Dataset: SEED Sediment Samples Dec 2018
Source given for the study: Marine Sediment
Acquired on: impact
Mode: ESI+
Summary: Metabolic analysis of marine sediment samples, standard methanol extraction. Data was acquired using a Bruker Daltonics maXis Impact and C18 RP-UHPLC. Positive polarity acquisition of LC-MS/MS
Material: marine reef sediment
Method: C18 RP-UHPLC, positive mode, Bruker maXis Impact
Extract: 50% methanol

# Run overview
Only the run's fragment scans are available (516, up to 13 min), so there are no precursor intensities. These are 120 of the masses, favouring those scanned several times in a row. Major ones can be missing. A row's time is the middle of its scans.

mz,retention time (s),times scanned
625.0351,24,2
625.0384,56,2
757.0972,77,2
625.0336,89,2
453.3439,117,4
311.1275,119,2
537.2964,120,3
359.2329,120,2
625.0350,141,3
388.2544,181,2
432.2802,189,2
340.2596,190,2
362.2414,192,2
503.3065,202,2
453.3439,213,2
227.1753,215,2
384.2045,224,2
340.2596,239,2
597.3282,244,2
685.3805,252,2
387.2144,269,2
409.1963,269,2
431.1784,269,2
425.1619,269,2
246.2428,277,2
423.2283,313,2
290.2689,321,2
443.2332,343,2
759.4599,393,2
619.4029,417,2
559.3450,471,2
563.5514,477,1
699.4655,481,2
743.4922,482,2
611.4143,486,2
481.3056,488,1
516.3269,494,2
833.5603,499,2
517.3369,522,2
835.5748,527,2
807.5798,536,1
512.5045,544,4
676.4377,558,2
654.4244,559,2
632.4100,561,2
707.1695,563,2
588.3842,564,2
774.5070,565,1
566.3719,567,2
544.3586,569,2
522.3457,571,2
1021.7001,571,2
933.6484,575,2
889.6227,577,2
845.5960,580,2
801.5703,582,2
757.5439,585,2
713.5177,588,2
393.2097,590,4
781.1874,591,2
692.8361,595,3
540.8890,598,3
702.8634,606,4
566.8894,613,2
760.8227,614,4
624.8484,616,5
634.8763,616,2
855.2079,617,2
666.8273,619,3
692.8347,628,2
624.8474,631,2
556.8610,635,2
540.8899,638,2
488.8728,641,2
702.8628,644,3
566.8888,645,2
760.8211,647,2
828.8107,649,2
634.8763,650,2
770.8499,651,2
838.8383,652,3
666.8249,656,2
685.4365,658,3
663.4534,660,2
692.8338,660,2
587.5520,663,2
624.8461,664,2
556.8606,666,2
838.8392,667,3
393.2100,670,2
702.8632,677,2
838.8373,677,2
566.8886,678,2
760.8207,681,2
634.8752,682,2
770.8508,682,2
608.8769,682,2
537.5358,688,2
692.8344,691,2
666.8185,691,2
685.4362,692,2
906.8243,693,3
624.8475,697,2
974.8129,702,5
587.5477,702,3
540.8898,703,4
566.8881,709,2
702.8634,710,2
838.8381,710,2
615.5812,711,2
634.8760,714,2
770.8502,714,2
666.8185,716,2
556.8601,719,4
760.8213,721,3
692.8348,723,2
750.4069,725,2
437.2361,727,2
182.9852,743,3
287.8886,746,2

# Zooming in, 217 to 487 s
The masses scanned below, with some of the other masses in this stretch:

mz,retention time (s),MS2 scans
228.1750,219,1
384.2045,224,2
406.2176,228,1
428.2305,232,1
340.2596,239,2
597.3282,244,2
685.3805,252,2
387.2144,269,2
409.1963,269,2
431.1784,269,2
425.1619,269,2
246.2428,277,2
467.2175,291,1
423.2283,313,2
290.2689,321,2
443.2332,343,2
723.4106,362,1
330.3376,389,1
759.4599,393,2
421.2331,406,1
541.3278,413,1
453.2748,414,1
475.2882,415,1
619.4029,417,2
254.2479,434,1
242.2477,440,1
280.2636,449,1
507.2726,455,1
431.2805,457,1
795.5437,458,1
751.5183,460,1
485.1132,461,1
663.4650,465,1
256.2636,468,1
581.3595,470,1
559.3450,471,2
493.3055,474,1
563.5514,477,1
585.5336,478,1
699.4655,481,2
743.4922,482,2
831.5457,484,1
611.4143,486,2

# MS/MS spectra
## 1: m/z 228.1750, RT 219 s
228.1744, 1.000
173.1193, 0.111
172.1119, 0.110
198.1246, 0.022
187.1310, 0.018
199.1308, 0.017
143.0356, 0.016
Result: Composition C16H22N+; not identified further. (p = 0.99).
Peaks: m/z 172.1119 C12H14N+ (loss of C4H8) | m/z 173.1193 C12H15N+• | m/z 228.1744 C16H22N+ (precursor)

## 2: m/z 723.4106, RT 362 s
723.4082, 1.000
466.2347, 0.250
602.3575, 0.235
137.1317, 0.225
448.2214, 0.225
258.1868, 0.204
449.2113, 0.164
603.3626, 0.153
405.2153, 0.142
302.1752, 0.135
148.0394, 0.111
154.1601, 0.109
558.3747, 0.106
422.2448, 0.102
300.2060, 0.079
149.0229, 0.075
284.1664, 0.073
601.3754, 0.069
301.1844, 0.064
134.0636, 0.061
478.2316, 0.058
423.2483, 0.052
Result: Ion C43H55N4O6+, likely [M+H]+ of C43H54N4O6; structure open. (p = 0.77).
Peaks: m/z 137.1317 C10H17+ | m/z 148.0394 C8H6NO2+ | m/z 149.0229 C8H5O3+ | m/z 300.2060 C18H26N3O+ | m/z 302.1752 C18H24NO3+ | m/z 405.2153 C25H29N2O3+ | m/z 423.2483 C22H35N2O6+ | m/z 448.2214 C26H30N3O4+ | m/z 449.2113 C31H29O3+ | m/z 478.2316 C27H32N3O5+ | m/z 602.3575 C36H48N3O5+ | m/z 723.4082 C43H55N4O6+ (precursor)

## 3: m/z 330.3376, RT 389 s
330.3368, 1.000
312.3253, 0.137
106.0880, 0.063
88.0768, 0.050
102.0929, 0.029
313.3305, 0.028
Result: Composition C20H44NO2+; not identified further. A better scan would help confirm this.

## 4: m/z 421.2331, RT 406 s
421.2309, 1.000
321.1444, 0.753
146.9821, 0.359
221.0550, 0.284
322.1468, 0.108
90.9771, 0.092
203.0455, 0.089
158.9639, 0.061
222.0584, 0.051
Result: Ion C18H39NaO7P+, likely [M+Na]+ of C18H39O7P; structure open. (p = 0.98).
Chance of each structure for C18H39O7P [M+Na]+: 0.17 Tri(butoxyethyl)phosphate, CCCCOCCOP(=O)(OCCOCCCC)OCCOCCCC | 0.83 not listed
Peaks: m/z 146.9821 C2H5NaO4P+ | m/z 221.0550 C6H15NaO5P+ | m/z 321.1444 C12H27NaO6P+ | m/z 421.2309 C18H39NaO7P+ (precursor)

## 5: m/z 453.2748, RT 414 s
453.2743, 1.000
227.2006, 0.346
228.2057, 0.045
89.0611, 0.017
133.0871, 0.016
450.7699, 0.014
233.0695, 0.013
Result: [M+H]+ of C27H36N2O4; best candidate, uncertain: Repaglinide, CCOc1cc(CC(=O)NC(CC(C)C)c2ccccc2N2CCCCC2)ccc1C(=O)O. A better scan would help confirm this. (p = 0.56).
Chance of each structure for C27H36N2O4 [M+H]+: 0.56 Repaglinide, CCOc1cc(CC(=O)NC(CC(C)C)c2ccccc2N2CCCCC2)ccc1C(=O)O | 0.44 not listed
Peaks: m/z 227.2006 C14H27O2+ | m/z 453.2743 C27H37N2O4+ (precursor)

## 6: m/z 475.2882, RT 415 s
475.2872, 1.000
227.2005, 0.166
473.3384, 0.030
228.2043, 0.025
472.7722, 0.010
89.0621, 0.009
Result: Formula candidates: C28H43O4S+, score 0.11. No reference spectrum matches.

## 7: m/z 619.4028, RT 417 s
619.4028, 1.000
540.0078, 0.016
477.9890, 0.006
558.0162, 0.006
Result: Best ion formula, uncertain: C30H60NaO11+. A better scan would help confirm this.

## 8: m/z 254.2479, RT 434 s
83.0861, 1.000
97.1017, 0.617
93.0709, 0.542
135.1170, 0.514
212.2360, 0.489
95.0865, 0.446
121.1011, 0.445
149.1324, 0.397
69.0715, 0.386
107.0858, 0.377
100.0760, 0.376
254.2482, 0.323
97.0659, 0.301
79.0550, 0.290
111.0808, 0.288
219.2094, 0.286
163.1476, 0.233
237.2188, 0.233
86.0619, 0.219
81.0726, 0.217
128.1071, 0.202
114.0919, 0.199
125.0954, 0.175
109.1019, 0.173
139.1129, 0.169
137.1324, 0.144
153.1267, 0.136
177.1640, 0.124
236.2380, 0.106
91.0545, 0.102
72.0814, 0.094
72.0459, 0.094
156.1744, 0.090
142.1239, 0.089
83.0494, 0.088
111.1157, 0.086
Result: Ion C16H32NO+, likely [M+H]+ of C16H31NO; structure open. (p = 0.73). Likely class: Fatty Acyls.
Peaks: m/z 72.0814 C4H10N+ | m/z 79.0550 C6H7+ | m/z 83.0494 C5H7O+ | m/z 83.0861 C6H11+ | m/z 91.0545 C7H7+ | m/z 97.1017 C7H13+ | m/z 100.0760 C5H10NO+ | m/z 107.0858 C8H11+ | m/z 109.1019 C8H13+ | m/z 111.0808 C7H11O+ | m/z 114.0919 C6H12NO+ | m/z 121.1011 C9H13+ | m/z 125.0954 C8H13O+ | m/z 128.1071 C7H14NO+ | m/z 135.1170 C10H15+ | m/z 137.1324 C10H17+ | m/z 153.1267 C10H17O+ | m/z 156.1744 C10H22N+ (loss of C6H10O) | m/z 177.1640 C13H21+ | m/z 254.2482 C16H32NO+ (precursor)

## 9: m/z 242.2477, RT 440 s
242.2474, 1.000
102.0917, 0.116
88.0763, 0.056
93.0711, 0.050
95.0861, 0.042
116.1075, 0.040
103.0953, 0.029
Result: Ion C15H32NO+, likely [M+H]+ of C15H31NO; structure open. (p = 0.94).
Chance of each structure for C15H31NO [M+H]+: 0.09 N-methyltetradecanamide, CCCCCCCCCCCCCC(=O)NC | 0.06 Pentadecanamide, CCCCCCCCCCCCCCC(N)=O | 0.85 not listed
Peaks: m/z 88.0763 C4H10NO+ | m/z 95.0861 C7H11+ | m/z 102.0917 C5H12NO+ | m/z 116.1075 C6H14NO+ | m/z 242.2474 C15H32NO+ (precursor)

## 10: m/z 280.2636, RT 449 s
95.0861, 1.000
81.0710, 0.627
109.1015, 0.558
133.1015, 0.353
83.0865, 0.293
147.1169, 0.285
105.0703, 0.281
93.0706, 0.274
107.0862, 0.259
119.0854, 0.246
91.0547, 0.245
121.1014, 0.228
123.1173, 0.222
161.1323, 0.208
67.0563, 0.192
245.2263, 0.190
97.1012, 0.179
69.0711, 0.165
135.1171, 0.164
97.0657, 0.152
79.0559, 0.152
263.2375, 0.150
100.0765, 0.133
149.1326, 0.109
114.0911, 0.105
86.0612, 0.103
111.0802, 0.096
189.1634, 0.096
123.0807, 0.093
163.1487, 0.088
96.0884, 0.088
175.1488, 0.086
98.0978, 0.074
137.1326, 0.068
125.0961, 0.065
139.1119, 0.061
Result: Tentatively the lipid FA 18:2 amide (C18H33NO, [M+H]+). (p = 0.56).
Peaks: m/z 91.0547 C7H7+ | m/z 93.0706 C7H9+ | m/z 95.0861 C7H11+ | m/z 97.1012 C7H13+ | m/z 100.0765 C5H10NO+ | m/z 105.0703 C8H9+ | m/z 107.0862 C8H11+ | m/z 109.1015 C8H13+ | m/z 111.0802 C7H11O+ | m/z 114.0911 C6H12NO+ | m/z 119.0854 C9H11+ | m/z 121.1014 C9H13+ | m/z 123.0807 C8H11O+ | m/z 123.1173 C9H15+ | m/z 125.0961 C8H13O+ | m/z 133.1015 C10H13+ | m/z 135.1171 C10H15+ | m/z 137.1326 C10H17+ | m/z 139.1119 C9H15O+ | m/z 147.1169 C11H15+ | m/z 149.1326 C11H17+ | m/z 163.1487 C12H19+ | m/z 245.2263 C18H29+ (loss of H2O + NH3) | m/z 263.2375 C18H31O+ (loss of NH3)

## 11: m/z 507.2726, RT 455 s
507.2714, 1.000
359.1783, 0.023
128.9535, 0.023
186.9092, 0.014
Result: Composition C29H40NaO6+; not identified further. This ion alone may not settle the call.

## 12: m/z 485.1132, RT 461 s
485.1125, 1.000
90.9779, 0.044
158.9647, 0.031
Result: Best ion formula, uncertain: C23H21F3N2NaO3S+. This ion alone may not settle the call.

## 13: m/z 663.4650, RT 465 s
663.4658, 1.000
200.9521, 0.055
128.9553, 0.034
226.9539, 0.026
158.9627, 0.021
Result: Composition C33H68NaO11+; not identified further. This ion alone may not settle the call.

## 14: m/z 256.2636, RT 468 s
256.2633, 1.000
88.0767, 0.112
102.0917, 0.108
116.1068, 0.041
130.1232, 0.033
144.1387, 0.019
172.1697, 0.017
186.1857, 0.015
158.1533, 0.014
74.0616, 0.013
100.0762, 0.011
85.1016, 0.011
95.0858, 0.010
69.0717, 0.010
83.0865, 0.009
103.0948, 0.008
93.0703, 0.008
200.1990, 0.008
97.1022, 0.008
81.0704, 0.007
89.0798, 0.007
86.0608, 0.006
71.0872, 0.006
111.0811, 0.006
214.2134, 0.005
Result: Likely Palmitamide, CCCCCCCCCCCCCCCC(N)=O or a close isomer (C16H33NO, [M+H]+). (p = 0.75). Likely class: Fatty Acyls.
Peaks: m/z 81.0704 C6H9+ | m/z 85.1016 C6H13+ | m/z 86.0608 C4H8NO+ | m/z 93.0703 C7H9+ | m/z 95.0858 C7H11+ | m/z 100.0762 C5H10NO+ | m/z 102.0917 C5H12NO+ | m/z 111.0811 C7H11O+ | m/z 116.1068 C6H14NO+ | m/z 130.1232 C7H16NO+ | m/z 144.1387 C8H18NO+ | m/z 158.1533 C9H20NO+ (loss of C7H14) | m/z 172.1697 C10H22NO+ (loss of C6H12) | m/z 186.1857 C11H24NO+ (loss of C5H10) | m/z 256.2633 C16H34NO+ (precursor)

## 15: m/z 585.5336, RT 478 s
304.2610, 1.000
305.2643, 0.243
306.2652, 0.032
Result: Composition C36H70N2NaO2+; not identified further. (p = 0.94).
Peaks: m/z 304.2610 C18H35NNaO+

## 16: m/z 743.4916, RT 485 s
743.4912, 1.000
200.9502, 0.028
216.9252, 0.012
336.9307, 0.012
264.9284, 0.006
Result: Composition C38H72NaO12+; not identified further. This ion alone may not settle the call.

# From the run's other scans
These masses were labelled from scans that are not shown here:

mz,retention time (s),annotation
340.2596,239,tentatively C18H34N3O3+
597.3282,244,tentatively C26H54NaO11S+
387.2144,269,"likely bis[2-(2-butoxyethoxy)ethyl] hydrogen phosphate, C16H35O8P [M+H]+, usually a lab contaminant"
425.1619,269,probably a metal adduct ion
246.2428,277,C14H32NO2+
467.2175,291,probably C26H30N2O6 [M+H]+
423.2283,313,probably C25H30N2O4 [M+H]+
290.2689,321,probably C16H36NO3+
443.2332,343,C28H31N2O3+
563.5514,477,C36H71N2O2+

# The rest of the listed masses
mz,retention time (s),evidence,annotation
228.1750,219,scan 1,C16H22N+
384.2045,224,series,"likely an ethoxylated polymer, in a series with steps of C2H4O"
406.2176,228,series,"likely an ethoxylated polymer, in a series with steps of C2H4O"
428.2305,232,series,"likely an ethoxylated polymer, in a series with steps of C2H4O"
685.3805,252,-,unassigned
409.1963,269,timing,"probably [M+Na]+ of the molecule that gives 387.2144 (C16H35O8P), usually a lab contaminant"
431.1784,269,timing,"probably [M+2Na-H]+ of the molecule that gives 387.2144 (C16H35O8P), usually a lab contaminant"
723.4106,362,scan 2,probably C43H54N4O6 [M+H]+
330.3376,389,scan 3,probably C20H44NO2+
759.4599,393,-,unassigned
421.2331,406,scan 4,probably C18H39O7P [M+Na]+
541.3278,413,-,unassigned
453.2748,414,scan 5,"tentatively Repaglinide, C27H36N2O4 [M+H]+"
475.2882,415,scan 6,unassigned
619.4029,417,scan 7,tentatively C30H60NaO11+
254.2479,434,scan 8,probably C16H31NO [M+H]+
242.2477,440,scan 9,probably C15H31NO [M+H]+
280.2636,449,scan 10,"tentatively FA 18:2 amide, C18H33NO [M+H]+"
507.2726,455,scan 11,probably C29H40NaO6+
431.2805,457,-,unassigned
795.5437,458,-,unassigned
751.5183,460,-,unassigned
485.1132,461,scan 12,tentatively C23H21F3N2NaO3S+
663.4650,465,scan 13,probably C33H68NaO11+
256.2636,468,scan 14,"likely Palmitamide or an isomer, C16H33NO [M+H]+, usually a lab contaminant"
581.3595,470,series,"likely an ethoxylated polymer, in a series with steps of C2H4O"
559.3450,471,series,"likely an ethoxylated polymer, in a series with steps of C2H4O"
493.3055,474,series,"likely an ethoxylated polymer, in a series with steps of C2H4O"
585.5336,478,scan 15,C36H70N2NaO2+
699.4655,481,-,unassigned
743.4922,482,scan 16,probably C38H72NaO12+
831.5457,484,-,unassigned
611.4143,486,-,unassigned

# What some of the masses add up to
- At 269 s, 3 masses probably come from one molecule, likely bis[2-(2-butoxyethoxy)ethyl] hydrogen phosphate (C16H35O8P), usually a lab contaminant: 387.2144 [M+H]+, 409.1963 [M+Na]+ and 431.1784 [M+2Na-H]+.